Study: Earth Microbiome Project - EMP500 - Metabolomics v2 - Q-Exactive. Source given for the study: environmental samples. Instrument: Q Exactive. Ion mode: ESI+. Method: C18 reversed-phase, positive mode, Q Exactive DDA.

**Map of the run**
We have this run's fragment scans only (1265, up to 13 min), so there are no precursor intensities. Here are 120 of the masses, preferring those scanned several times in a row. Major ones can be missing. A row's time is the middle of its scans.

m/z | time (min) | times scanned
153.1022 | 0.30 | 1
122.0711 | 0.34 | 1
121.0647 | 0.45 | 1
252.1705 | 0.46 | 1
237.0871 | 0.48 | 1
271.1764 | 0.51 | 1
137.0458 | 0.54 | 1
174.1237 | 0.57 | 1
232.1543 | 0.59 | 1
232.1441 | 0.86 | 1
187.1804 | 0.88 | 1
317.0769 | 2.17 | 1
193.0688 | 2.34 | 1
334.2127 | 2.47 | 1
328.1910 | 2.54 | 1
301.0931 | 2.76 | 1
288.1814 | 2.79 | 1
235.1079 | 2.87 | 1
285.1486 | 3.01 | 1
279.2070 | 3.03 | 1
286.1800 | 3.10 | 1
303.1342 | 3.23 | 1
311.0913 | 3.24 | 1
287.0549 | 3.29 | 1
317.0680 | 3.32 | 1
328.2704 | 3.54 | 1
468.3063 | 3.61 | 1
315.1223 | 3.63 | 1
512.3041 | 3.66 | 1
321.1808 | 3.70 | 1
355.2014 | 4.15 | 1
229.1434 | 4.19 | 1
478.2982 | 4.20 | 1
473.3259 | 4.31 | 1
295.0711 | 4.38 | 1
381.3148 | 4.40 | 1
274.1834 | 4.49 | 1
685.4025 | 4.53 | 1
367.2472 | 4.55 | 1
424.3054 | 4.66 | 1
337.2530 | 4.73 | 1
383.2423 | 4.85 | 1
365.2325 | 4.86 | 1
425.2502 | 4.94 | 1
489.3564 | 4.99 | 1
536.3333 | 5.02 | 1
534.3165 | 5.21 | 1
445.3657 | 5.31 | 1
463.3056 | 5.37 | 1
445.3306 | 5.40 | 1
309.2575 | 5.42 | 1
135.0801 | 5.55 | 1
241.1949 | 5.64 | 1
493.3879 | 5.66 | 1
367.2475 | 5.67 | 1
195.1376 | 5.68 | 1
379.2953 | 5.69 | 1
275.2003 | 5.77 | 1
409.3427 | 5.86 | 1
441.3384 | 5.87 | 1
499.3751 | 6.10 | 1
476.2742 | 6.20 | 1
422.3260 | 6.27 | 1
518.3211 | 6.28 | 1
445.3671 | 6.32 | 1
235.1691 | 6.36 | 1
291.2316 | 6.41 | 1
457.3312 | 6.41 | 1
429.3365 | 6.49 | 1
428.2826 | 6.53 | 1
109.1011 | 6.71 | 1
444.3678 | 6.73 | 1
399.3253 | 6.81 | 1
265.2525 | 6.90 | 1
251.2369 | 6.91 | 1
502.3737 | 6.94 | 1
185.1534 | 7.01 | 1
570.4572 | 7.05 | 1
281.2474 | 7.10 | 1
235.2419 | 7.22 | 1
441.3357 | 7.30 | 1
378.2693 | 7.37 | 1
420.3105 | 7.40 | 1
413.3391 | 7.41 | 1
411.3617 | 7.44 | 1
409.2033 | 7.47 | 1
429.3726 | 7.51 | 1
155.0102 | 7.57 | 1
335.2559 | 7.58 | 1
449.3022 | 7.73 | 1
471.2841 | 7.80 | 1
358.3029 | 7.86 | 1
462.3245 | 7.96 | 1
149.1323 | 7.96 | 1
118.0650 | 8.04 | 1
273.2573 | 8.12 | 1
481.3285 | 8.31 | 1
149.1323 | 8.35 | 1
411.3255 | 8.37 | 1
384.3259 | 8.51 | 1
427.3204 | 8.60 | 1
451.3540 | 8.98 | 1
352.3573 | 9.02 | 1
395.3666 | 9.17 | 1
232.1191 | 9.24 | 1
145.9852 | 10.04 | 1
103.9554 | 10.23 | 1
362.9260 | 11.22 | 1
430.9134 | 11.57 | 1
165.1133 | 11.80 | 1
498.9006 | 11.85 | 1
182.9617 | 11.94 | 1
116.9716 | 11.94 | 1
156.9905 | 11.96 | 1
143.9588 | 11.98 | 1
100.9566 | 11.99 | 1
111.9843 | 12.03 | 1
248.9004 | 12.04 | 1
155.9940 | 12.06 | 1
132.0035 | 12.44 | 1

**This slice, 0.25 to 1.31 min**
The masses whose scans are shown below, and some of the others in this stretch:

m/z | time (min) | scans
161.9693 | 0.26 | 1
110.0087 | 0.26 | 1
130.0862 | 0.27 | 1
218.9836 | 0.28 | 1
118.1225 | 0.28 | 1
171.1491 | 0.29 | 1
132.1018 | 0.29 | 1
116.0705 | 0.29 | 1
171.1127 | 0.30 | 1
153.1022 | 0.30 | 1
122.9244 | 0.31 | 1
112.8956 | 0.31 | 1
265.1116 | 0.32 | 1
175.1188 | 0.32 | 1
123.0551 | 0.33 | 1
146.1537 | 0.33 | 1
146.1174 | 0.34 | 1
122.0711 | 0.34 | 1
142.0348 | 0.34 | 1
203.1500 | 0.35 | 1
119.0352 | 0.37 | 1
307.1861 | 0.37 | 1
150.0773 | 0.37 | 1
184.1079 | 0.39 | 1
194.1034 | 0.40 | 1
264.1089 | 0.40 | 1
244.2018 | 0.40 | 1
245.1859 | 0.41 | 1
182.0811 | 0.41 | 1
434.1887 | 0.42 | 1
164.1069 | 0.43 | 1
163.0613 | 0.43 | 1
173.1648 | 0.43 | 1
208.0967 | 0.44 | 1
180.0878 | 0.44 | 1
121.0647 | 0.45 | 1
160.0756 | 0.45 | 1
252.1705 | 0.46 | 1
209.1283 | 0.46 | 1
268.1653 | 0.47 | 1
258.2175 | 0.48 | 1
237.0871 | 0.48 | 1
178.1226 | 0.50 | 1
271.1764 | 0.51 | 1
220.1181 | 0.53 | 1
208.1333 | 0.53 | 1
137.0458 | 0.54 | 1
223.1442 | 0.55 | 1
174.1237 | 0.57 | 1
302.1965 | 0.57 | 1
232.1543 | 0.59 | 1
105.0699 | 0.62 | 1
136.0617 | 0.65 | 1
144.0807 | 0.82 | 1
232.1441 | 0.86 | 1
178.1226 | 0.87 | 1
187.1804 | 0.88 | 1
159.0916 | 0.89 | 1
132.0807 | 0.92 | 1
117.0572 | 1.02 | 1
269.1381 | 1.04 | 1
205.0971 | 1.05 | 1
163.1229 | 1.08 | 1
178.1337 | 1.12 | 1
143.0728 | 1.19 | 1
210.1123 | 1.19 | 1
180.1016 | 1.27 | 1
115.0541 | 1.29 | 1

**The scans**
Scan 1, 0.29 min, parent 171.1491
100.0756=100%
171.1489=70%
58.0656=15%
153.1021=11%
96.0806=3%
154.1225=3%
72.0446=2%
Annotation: Composition C9H19N2O+; not identified further. (p = 0.99).
Assigned peaks:
  58.0656 C3H8N+ (C6H11NO lost)
  100.0756 C5H10NO+ (C4H9N lost)
  171.1489 precursor

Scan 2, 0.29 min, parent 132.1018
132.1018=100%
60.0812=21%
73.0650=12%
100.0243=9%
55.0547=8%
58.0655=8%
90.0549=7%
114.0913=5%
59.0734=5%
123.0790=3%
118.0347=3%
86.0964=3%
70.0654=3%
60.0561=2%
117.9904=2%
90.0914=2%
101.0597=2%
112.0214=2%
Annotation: Composition C6H14NO2+; not identified further. (p = 0.99).
Assigned peaks:
  55.0547 C4H7+ (C2H7NO2 lost)
  58.0655 C3H8N+ (C3H6O2 lost)
  60.0812 C3H10N+ (C3H4O2 lost)
  70.0654 C4H8N+ (C2H6O2 lost)
  73.0650 C4H9O+ (C2H5NO lost)
  86.0964 C5H12N+ (CH2O2 lost)
  90.0549 C3H8NO2+ (C3H6 lost)
  90.0914 C4H12NO+ (C2H2O lost)
  101.0597 C5H9O2+ (CH5N lost)
  114.0913 C6H12NO+ (H2O lost)
  132.1018 precursor

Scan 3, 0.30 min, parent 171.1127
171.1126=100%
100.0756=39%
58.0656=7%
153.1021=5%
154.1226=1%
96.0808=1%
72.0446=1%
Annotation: Composition C8H15N2O2+; not identified further. (p = 0.99).
Assigned peaks:
  58.0656 C3H8N+ (C5H7NO2 lost)
  100.0756 C5H10NO+ (C3H5NO lost)
  153.1021 C8H13N2O+ (H2O lost)
  171.1126 precursor

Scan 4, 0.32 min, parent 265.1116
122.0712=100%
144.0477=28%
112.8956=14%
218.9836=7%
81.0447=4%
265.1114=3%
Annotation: Composition C12H17N4OS+; not identified further. (p = 1.00). Class: Diazines.
Assigned peaks:
  81.0447 C4H5N2+ (C8H12N2OS lost)
  122.0712 C6H8N3+ (C6H9NOS lost)
  144.0477 C6H10NOS+ (C6H7N3 lost)
  265.1114 precursor

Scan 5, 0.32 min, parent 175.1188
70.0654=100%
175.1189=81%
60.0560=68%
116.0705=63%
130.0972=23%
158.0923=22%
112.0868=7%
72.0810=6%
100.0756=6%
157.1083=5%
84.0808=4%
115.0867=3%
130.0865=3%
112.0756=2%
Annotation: Level 2: Arginine | C6H14N4O2 | [M+H]+ | N=C(N)NCCCC(N)C(=O)O.
Assigned peaks:
  70.0654 C4H8N+ (C2H7N3O2 lost)
  72.0810 C4H10N+ (C2H5N3O2 lost)
  112.0868 C5H10N3+ (CH5NO2 lost)
  115.0867 C5H11N2O+ (CH4N2O lost)
  116.0705 C5H10NO2+ (CH5N3 lost)
  130.0972 C5H12N3O+ (CH3NO lost)
  157.1083 C6H13N4O+ (H2O lost)
  158.0923 C6H12N3O2+ (NH3 lost)
  175.1189 precursor

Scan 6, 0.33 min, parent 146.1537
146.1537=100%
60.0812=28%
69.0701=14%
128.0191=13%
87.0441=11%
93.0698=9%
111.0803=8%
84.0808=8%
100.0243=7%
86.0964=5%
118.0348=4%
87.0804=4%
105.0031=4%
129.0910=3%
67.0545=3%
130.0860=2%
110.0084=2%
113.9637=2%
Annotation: Composition C8H20NO+; not identified further. (p = 0.96).
Assigned peaks:
  60.0812 C3H10N+ (C5H10O lost)
  67.0545 C5H7+
  69.0701 C5H9+
  84.0808 C5H10N+
  86.0964 C5H12N+ (C3H8O lost)
  87.0804 C5H11O+ (C3H9N lost)
  146.1537 precursor
Chance of each structure for C8H20NO [M]+:
  0.39 2-hydroxypentyl(trimethyl)azanium, CCCC(O)C[N+](C)(C)C
  0.19 5-hydroxypentyl(trimethyl)azanium, C[N+](C)(C)CCCCCO
  0.05 (3-hydroxy-2-methylbutyl)-trimethylazanium, CC(O)C(C)C[N+](C)(C)C
  0.37 other

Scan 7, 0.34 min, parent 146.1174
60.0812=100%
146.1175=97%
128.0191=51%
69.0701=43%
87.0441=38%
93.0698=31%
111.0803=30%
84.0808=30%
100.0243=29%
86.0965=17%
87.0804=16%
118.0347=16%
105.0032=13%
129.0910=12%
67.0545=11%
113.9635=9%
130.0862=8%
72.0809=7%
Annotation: Composition C7H16NO2+; not identified further. (p = 0.99).
Assigned peaks:
  60.0812 C3H10N+ (C4H6O2 lost)
  67.0545 C5H7+
  69.0701 C5H9+ (C2H7NO2 lost)
  72.0809 C4H10N+ (C3H6O2 lost)
  84.0808 C5H10N+ (C2H6O2 lost)
  86.0965 C5H12N+ (C2H4O2 lost)
  87.0441 C4H7O2+ (C3H9N lost)
  87.0804 C5H11O+ (C2H5NO lost)
  93.0698 C7H9+ (2 H2O + NH3 lost)
  111.0803 C7H11O+ (H2O + NH3 lost)
  129.0910 C7H13O2+ (NH3 lost)
  130.0862 C6H12NO2+ (CH4 lost)
  146.1175 precursor

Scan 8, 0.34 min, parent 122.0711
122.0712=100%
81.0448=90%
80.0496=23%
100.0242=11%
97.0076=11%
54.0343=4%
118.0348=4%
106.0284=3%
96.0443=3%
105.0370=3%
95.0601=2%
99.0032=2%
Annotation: Composition C6H8N3+; not identified further. (p = 1.00).
Assigned peaks:
  54.0343 C3H4N+ (C3H4N2 lost)
  80.0496 C5H6N+ (CH2N2 lost)
  81.0448 C4H5N2+ (C2H3N lost)
  122.0712 precursor

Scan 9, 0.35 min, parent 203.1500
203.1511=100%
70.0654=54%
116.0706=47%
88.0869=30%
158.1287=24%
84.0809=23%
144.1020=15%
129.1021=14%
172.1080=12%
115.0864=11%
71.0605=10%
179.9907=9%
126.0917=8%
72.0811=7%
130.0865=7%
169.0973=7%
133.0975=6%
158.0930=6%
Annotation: Ion C8H19N4O2+, likely [M+H]+ of C8H18N4O2; structure open. (p = 0.94). Class: Carboxylic acids and derivatives.
Assigned peaks:
  70.0654 C4H8N+ (C4H11N3O2 lost)
  71.0605 C3H7N2+ (C5H12N2O2 lost)
  72.0811 C4H10N+ (C4H9N3O2 lost)
  84.0809 C5H10N+ (C3H9N3O2 lost)
  88.0869 C3H10N3+ (C5H9NO2 lost)
  115.0864 C5H11N2O+ (C3H8N2O lost)
  116.0706 C5H10NO2+ (C3H9N3 lost)
  126.0917 C7H12NO+ (CH7N3O lost)
  129.1021 C6H13N2O+ (C2H6N2O lost)
  130.0865 C6H12NO2+ (C2H7N3 lost)
  133.0975 C5H13N2O2+ (C3H6N2 lost)
  144.1020 C7H14NO2+ (CH5N3 lost)
  158.0930 C6H12N3O2+ (C2H7N lost)
  158.1287 C7H16N3O+ (CH3NO lost)
  172.1080 C7H14N3O2+ (CH5N lost)
  203.1511 precursor
Chance of each structure for C8H18N4O2 [M+H]+:
  0.20 Symmetric dimethylarginine, CN=C(NC)NCCCC(N)C(=O)O
  0.80 other

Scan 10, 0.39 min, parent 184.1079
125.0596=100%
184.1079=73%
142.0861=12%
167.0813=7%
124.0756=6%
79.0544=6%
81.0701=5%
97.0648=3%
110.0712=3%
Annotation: Composition C8H14N3O2+; not identified further. (p = 0.98).
Assigned peaks:
  79.0544 C6H7+ (C2H7N3O2 lost)
  81.0701 C6H9+ (C2H5N3O2 lost)
  124.0756 C7H10NO+ (CH4N2O lost)
  125.0596 C7H9O2+ (CH5N3 lost)
  142.0861 C7H12NO2+ (CH2N2 lost)
  167.0813 C8H11N2O2+ (NH3 lost)
  184.1079 precursor

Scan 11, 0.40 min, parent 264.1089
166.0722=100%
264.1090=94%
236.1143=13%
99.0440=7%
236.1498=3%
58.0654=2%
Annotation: Ion C11H14N5O3+, likely [M+H]+ of C11H13N5O3; structure open. (p = 0.87).
Assigned peaks:
  99.0440 C5H7O2+ (C6H7N5O lost)
  166.0722 C6H8N5O+ (C5H6O2 lost)
  236.1143 C10H14N5O2+ (CO lost)
  264.1090 precursor

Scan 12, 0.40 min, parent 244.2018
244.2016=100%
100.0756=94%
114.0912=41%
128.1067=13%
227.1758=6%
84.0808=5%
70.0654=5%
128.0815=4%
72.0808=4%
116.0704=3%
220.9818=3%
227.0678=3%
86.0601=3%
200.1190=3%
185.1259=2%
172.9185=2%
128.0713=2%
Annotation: Ion C12H26N3O2+, likely [M+H]+ of C12H25N3O2; structure open. (p = 0.94).
Assigned peaks:
  70.0654 C4H8N+ (C8H18N2O2 lost)
  84.0808 C5H10N+ (C7H16N2O2 lost)
  100.0756 C5H10NO+ (C7H16N2O lost)
  114.0912 C6H12NO+ (C6H14N2O lost)
  128.1067 C7H14NO+ (C5H12N2O lost)
  227.1758 C12H23N2O2+ (NH3 lost)
  244.2016 precursor
Chance of each structure for C12H25N3O2 [M+H]+:
  0.11 CCC(=O)NCCCCNCCCNC(C)=O (in silico)
  0.05 CCC(=O)NCCCNCCCCNC(C)=O (in silico)
  0.84 other

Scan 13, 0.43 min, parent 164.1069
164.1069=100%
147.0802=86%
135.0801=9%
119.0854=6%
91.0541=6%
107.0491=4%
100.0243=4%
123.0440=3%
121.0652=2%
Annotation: Composition C10H14NO+; not identified further. (p = 1.00).
Assigned peaks:
  91.0541 C7H7+ (C3H7NO lost)
  107.0491 C7H7O+ (C3H7N lost)
  119.0854 C9H11+ (CH3NO lost)
  135.0801 C9H11O+ (CH3N lost)
  147.0802 C10H11O+ (NH3 lost)
  164.1069 precursor

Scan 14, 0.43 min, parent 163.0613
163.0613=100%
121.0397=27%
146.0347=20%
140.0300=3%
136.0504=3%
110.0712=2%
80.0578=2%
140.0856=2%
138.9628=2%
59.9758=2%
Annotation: Ion C7H7N4O+, likely [M+H]+ of C7H6N4O; structure open. (p = 0.94).
Assigned peaks:
  121.0397 C6H5N2O+ (CH2N2 lost)
  136.0504 C6H6N3O+ (HCN lost)
  146.0347 C7H4N3O+ (NH3 lost)
  163.0613 precursor
Chance of each structure for C7H6N4O [M+H]+:
  0.15 2-amino-4aH-pyrido[2,3-d]pyrimidin-4-one, NC1=NC(=O)C2C=CC=NC2=N1
  0.08 2-amino-5-methylpyrrolo[2,3-d]pyrimidin-4-one, CC1=C2C(=O)N=C(N)N=C2N=C1
  0.06 2-amino-4aH-pyrido[3,4-d]pyrimidin-4-one, NC1=NC(=O)C2C=CN=CC2=N1
  0.04 2-amino-3H-pyrido[4,3-d]pyrimidin-4-one, Nc1nc2ccncc2c(=O)[nH]1
  0.67 other

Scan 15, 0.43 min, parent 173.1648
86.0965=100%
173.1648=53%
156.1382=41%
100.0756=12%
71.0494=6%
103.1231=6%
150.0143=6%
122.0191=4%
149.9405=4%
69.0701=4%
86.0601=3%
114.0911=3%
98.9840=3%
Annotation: Ion C9H21N2O+, likely [M+H]+ of C9H20N2O; structure open. (p = 0.98). Class: Carboximidic acids and derivatives.
Assigned peaks:
  71.0494 C4H7O+ (C5H14N2 lost)
  86.0965 C5H12N+ (C4H9NO lost)
  100.0756 C5H10NO+ (C4H11N lost)
  103.1231 C5H15N2+ (C4H6O lost)
  156.1382 C9H18NO+ (NH3 lost)
  173.1648 precursor
Chance of each structure for C9H20N2O [M+H]+:
  0.11 N-(5-aminopentyl)butanamide, CCCC(=O)NCCCCCN (in silico)
  0.05 N-(5-aminopentyl)-2-methylpropanamide, CC(C)C(=O)NCCCCCN
  0.84 other

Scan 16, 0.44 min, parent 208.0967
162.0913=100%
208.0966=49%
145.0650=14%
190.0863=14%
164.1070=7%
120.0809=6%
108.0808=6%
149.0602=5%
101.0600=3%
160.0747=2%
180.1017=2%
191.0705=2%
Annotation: Ion C11H14NO3+, likely [M+H]+ of C11H13NO3; structure open. (p = 0.95). Class: Tetrahydroisoquinolines.
Assigned peaks:
  108.0808 C7H10N+ (C4H4O3 lost)
  120.0809 C8H10N+ (C3H4O3 lost)
  145.0650 C10H9O+ (CH5NO2 lost)
  149.0602 C9H9O2+ (C2H5NO lost)
  162.0913 C10H12NO+ (CH2O2 lost)
  164.1070 C10H14NO+ (CO2 lost)
  190.0863 C11H12NO2+ (H2O lost)
  208.0966 precursor

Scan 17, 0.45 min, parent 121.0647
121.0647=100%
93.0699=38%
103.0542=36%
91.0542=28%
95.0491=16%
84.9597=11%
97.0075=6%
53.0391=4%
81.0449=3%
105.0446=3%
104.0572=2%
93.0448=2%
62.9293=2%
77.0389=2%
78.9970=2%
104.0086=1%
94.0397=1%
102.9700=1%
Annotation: Composition C8H9O+; not identified further. (p = 1.00).
Assigned peaks:
  53.0391 C4H5+ (C4H4O lost)
  77.0389 C6H5+ (C2H4O lost)
  91.0542 C7H7+ (CH2O lost)
  93.0699 C7H9+ (CO lost)
  95.0491 C6H7O+ (C2H2 lost)
  103.0542 C8H7+ (H2O lost)
  121.0647 precursor

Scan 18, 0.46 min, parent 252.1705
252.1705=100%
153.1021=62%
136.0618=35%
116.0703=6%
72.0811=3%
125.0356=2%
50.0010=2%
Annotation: Composition C13H22N3O2+; not identified further. This ion alone may not settle the call. (p = 0.90).
Assigned peaks:
  72.0811 C4H10N+ (C9H12N2O2 lost)
  116.0703 C5H10NO2+ (C8H12N2 lost)
  153.1021 C8H13N2O+ (C5H9NO lost)
  252.1705 precursor

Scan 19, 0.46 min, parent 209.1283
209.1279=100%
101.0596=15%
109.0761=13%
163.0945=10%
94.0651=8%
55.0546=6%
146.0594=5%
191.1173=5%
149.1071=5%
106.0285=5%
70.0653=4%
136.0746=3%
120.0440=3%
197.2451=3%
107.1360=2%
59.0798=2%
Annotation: Composition C11H17N2O2+; not identified further. (p = 0.98).
Assigned peaks:
  55.0546 C4H7+ (C7H10N2O2 lost)
  70.0653 C4H8N+ (C7H9NO2 lost)
  94.0651 C6H8N+ (C5H9NO2 lost)
  101.0596 C5H9O2+ (C6H8N2 lost)
  106.0285 C6H4NO+ (C5H13NO lost)
  109.0761 C6H9N2+ (C5H8O2 lost)
  120.0440 C7H6NO+ (C4H11NO lost)
  146.0594 C9H8NO+
  149.1071 C9H13N2+ (C2H4O2 lost)
  191.1173 C11H15N2O+ (H2O lost)
  209.1279 precursor

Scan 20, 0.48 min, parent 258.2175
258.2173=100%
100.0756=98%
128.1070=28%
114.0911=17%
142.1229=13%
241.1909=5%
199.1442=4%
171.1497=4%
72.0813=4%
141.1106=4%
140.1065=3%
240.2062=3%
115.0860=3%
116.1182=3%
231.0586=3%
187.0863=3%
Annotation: Ion C13H28N3O2+, likely [M+H]+ of C13H27N3O2; structure open. (p = 0.85).
Assigned peaks:
  100.0756 C5H10NO+ (C8H18N2O lost)
  114.0911 C6H12NO+ (C7H16N2O lost)
  128.1070 C7H14NO+ (C6H14N2O lost)
  142.1229 C8H16NO+ (C5H12N2O lost)
  199.1442 C10H19N2O2+ (C3H9N lost)
  241.1909 C13H25N2O2+ (NH3 lost)
  258.2173 precursor
Chance of each structure for C13H27N3O2 [M+H]+:
  0.12 CCCC(=O)NCCCCNCCCNC(C)=O (in silico)
  0.07 CCCC(=O)NCCCNCCCCNC(C)=O (in silico)
  0.81 other

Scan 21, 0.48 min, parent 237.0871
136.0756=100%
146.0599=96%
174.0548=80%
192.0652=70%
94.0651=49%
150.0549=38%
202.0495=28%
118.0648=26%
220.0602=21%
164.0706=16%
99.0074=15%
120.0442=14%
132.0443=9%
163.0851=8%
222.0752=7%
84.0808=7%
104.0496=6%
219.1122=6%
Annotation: Formylkynurenine, C11H12N2O4, [M+H]+, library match (level 2). SMILES c1cccc(NC=O)c1C(=O)CC(N)C(=O)O. Class: Organic oxygen compounds > Organooxygen compounds.
Assigned peaks:
  84.0808 C5H10N+ (C6H3NO4 lost)
  94.0651 C6H8N+ (C5H5NO4 lost)
  99.0074 C4H3O3+ (C7H10N2O lost)
  104.0496 C7H6N+ (C4H7NO4 lost)
  118.0648 C8H8N+ (C3H5NO4 lost)
  120.0442 C7H6NO+ (C4H7NO3 lost)
  132.0443 C8H6NO+ (C3H7NO3 lost)
  136.0756 C8H10NO+ (C3H3NO3 lost)
  146.0599 C9H8NO+ (C2H5NO3 lost)
  150.0549 C8H8NO2+ (C3H5NO2 lost)
  164.0706 C9H10NO2+ (C2H3NO2 lost)
  174.0548 C10H8NO2+ (CH5NO2 lost)
  192.0652 C10H10NO3+ (CH3NO lost)
  202.0495 C11H8NO3+ (H2O + NH3 lost)
  220.0602 C11H10NO4+ (NH3 lost)

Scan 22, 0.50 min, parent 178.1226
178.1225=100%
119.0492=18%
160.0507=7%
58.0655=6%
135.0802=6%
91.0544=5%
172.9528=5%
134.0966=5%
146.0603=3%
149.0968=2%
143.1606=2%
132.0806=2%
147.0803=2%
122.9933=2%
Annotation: Ion C11H16NO+, likely [M+H]+ of C11H15NO; structure open. (p = 0.94).
Assigned peaks:
  58.0655 C3H8N+ (C8H8O lost)
  91.0544 C7H7+ (C4H9NO lost)
  119.0492 C8H7O+ (C3H9N lost)
  132.0806 C9H10N+ (C2H6O lost)
  134.0966 C9H12N+ (C2H4O lost)
  135.0802 C9H11O+ (C2H5N lost)
  147.0803 C10H11O+ (CH5N lost)
  149.0968 C10H13O+ (CH3N lost)
  178.1225 precursor

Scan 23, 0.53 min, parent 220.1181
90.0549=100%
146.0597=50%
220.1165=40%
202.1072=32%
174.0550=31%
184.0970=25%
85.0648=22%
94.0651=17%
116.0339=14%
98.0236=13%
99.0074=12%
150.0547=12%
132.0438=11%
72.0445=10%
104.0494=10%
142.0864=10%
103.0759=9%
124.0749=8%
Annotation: Level 3: C9H17NO5 | [M+H]+ | pantothenic acid or isomer | CC(C)(CO)C(O)C(=O)NCCC(=O)O. (Organic oxygen compounds / Organooxygen compounds).
Assigned peaks:
  72.0445 C3H6NO+ (C6H12O4 lost)
  85.0648 C5H9O+ (C4H9NO4 lost)
  90.0549 C3H8NO2+ (C6H10O3 lost)
  98.0236 C4H4NO2+
  103.0759 C5H11O2+ (C4H7NO3 lost)
  116.0339 C4H6NO3+ (C5H12O2 lost)
  124.0749 C7H10NO+
  142.0864 C7H12NO2+ (C2H6O3 lost)
  184.0970 C9H14NO3+ (2 H2O lost)
  202.1072 C9H16NO4+ (H2O lost)
  220.1165 precursor

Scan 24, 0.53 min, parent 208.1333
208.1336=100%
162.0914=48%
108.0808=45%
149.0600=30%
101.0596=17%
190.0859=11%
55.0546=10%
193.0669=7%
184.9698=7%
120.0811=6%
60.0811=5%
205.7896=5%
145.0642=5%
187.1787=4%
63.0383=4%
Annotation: Composition C12H18NO2+; not identified further. (p = 0.99).
Assigned peaks:
  55.0546 C4H7+ (C8H11NO2 lost)
  60.0811 C3H10N+ (C9H8O2 lost)
  101.0596 C5H9O2+ (C7H9N lost)
  108.0808 C7H10N+ (C5H8O2 lost)
  120.0811 C8H10N+ (C4H8O2 lost)
  145.0642 C10H9O+
  149.0600 C9H9O2+ (C3H9N lost)
  162.0914 C10H12NO+ (C2H6O lost)
  208.1336 precursor

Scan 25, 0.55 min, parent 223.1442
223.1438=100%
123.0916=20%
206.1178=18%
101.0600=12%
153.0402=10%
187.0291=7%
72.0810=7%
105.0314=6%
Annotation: Ion formula probably C12H19N2O2+. (p = 0.86).
Assigned peaks:
  72.0810 C4H10N+ (C8H9NO2 lost)
  101.0600 C5H9O2+ (C7H10N2 lost)
  123.0916 C7H11N2+ (C5H8O2 lost)
  206.1178 C12H16NO2+ (NH3 lost)
  223.1438 precursor

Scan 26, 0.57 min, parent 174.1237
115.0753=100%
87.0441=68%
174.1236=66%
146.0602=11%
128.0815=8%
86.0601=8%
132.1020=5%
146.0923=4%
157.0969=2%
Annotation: Ion C7H16N3O2+, likely [M+H]+ of C7H15N3O2; structure open. (p = 0.99). Class: Carboxylic acids and derivatives.
Assigned peaks:
  86.0601 C4H8NO+ (C3H8N2O lost)
  87.0441 C4H7O2+ (C3H9N3 lost)
  115.0753 C6H11O2+ (CH5N3 lost)
  128.0815 C5H10N3O+ (C2H6O lost)
  132.1020 C6H14NO2+ (CH2N2 lost)
  146.0923 C5H12N3O2+ (C2H4 lost)
  174.1236 precursor
Chance of each structure for C7H15N3O2 [M+H]+:
  0.17 ethyl 4-(diaminomethylideneamino)butanoate, CCOC(=O)CCCNC(=N)N (in silico)
  0.83 other

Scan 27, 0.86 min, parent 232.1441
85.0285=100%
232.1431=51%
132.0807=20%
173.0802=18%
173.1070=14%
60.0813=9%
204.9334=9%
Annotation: Fragments with one fitting formula: 173.1070 C11H13N2+, 132.0807 C9H10N+. No confident formula. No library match.

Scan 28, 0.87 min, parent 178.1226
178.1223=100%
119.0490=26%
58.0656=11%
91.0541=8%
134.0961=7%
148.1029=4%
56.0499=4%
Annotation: Composition C11H16NO+; not identified further. (p = 1.00).
Assigned peaks:
  56.0499 C3H6N+ (C8H10O lost)
  58.0656 C3H8N+ (C8H8O lost)
  91.0541 C7H7+ (C4H9NO lost)
  119.0490 C8H7O+ (C3H9N lost)
  134.0961 C9H12N+ (C2H4O lost)
  178.1223 precursor
Chance of each structure for C11H16NO [M]+:
  0.34 (3-formylphenyl)methyl-trimethylazanium, C[N+](C)(C)Cc1cccc(C=O)c1
  0.27 (2-formylphenyl)methyl-trimethylazanium, C[N+](C)(C)Cc1ccccc1C=O
  0.16 trimethyl(phenacyl)azanium, C[N+](C)(C)CC(=O)c1ccccc1
  0.04 (4-formylphenyl)methyl-trimethylazanium, C[N+](C)(C)Cc1ccc(C=O)cc1
  0.19 other

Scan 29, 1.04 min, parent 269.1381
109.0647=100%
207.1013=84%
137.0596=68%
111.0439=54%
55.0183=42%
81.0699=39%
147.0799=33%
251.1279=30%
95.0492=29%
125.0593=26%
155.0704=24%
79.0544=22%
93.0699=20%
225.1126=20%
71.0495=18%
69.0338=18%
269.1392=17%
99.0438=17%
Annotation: Composition C14H21O5+; not identified further. (p = 0.97).
Assigned peaks:
  55.0183 C3H3O+
  69.0338 C4H5O+
  71.0495 C4H7O+ (C10H14O4 lost)
  79.0544 C6H7+ (C8H14O5 lost)
  81.0699 C6H9+ (C8H12O5 lost)
  93.0699 C7H9+ (C7H12O5 lost)
  95.0492 C6H7O+ (C8H14O4 lost)
  99.0438 C5H7O2+ (C9H14O3 lost)
  109.0647 C7H9O+ (C7H12O4 lost)
  111.0439 C6H7O2+ (C8H14O3 lost)
  125.0593 C7H9O2+ (C7H12O3 lost)
  137.0596 C8H9O2+ (C6H12O3 lost)
  147.0799 C10H11O+ (C4H10O4 lost)
  155.0704 C8H11O3+ (C6H10O2 lost)
  207.1013 C12H15O3+ (C2H6O2 lost)
  225.1126 C12H17O4+ (C2H4O lost)
  251.1279 C14H19O4+ (H2O lost)
  269.1392 precursor

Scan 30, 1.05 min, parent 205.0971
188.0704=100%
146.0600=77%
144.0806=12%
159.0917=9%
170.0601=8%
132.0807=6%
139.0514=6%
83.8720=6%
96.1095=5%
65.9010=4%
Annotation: Tryptophan, C11H12N2O2, [M+H]+, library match (level 2). SMILES NC(Cc1c[nH]c2ccccc12)C(=O)O The isomer O=C(O)CNCc1c[nH]c2ccccc12 fits about as well. Belongs to Indoles and derivatives.
Assigned peaks:
  132.0807 C9H10N+ (C2H3NO2 lost)
  144.0806 C10H10N+ (CH3NO2 lost)
  146.0600 C9H8NO+ (C2H5NO lost)
  159.0917 C10H11N2+ (CH2O2 lost)
  170.0601 C11H8NO+ (H2O + NH3 lost)
  188.0704 C11H10NO2+ (NH3 lost)

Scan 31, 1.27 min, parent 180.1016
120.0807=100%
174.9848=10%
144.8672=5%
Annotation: Ion C10H14NO2+, likely [M+H]+ of C10H13NO2; structure open. (p = 0.98).
Assigned peaks:
  120.0807 C8H10N+ (C2H4O2 lost)
Chance of each structure for C10H13NO2 [M+H]+:
  0.11 Methyl l-phenylalaninate, COC(=O)C(N)Cc1ccccc1
  0.89 other

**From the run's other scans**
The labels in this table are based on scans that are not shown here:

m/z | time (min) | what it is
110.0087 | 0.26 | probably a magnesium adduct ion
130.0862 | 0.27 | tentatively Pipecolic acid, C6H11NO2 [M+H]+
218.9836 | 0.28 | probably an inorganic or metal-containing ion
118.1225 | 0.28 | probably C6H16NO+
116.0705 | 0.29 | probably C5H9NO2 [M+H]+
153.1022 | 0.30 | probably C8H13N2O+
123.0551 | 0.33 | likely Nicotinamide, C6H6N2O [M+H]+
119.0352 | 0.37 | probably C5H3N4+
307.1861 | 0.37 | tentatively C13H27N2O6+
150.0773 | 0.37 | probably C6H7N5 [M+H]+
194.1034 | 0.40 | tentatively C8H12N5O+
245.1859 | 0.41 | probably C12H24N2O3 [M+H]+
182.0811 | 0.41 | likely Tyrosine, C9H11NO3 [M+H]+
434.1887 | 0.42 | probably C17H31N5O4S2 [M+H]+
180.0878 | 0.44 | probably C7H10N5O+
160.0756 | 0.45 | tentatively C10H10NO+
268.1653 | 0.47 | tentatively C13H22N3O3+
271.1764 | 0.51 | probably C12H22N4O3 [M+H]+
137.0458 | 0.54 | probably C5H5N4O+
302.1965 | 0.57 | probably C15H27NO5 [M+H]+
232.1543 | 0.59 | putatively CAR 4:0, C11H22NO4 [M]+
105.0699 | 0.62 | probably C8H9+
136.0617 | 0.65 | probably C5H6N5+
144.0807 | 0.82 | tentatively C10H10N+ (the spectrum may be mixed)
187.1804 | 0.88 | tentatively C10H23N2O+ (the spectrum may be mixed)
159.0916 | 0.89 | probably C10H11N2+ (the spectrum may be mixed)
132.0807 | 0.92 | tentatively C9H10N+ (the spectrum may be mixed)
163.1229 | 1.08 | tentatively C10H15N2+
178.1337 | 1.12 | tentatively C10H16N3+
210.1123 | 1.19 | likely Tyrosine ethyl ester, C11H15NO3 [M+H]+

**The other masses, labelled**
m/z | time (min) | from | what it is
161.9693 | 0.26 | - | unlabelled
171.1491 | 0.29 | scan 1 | C9H19N2O+
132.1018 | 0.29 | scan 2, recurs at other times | C6H14NO2+ (perhaps background, or a peak's tail)
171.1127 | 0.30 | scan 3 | C8H15N2O2+
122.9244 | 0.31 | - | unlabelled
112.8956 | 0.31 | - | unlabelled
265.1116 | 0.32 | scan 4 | C12H17N4OS+
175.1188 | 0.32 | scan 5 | putatively Arginine, C6H14N4O2 [M+H]+
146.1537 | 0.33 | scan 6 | C8H20NO+
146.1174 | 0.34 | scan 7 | C7H16NO2+
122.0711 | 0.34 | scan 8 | C6H8N3+
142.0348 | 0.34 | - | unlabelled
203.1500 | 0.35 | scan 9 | probably C8H18N4O2 [M+H]+
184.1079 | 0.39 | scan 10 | C8H14N3O2+
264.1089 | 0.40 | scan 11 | probably C11H13N5O3 [M+H]+
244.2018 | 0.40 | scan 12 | probably C12H25N3O2 [M+H]+
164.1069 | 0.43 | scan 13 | C10H14NO+
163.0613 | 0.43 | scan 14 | probably C7H6N4O [M+H]+
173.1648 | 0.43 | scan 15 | probably C9H20N2O [M+H]+
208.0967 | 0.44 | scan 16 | probably C11H13NO3 [M+H]+
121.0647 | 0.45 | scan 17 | C8H9O+
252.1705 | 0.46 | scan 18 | probably C13H22N3O2+
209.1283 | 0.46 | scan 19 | C11H17N2O2+
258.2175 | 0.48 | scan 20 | probably C13H27N3O2 [M+H]+
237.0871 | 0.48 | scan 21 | putatively Formylkynurenine, C11H12N2O4 [M+H]+
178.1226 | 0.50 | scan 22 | probably C11H15NO [M+H]+
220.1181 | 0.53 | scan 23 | tentatively pantothenic acid or an isomer, C9H17NO5 [M+H]+
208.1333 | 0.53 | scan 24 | C12H18NO2+
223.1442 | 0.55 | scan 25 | tentatively C12H19N2O2+
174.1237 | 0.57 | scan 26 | probably C7H15N3O2 [M+H]+
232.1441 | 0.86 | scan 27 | unlabelled
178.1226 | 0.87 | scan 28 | C11H16NO+
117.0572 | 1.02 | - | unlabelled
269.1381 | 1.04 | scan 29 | C14H21O5+
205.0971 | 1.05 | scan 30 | putatively Tryptophan or an isomer, C11H12N2O2 [M+H]+
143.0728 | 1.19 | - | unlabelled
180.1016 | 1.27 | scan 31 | probably C10H13NO2 [M+H]+
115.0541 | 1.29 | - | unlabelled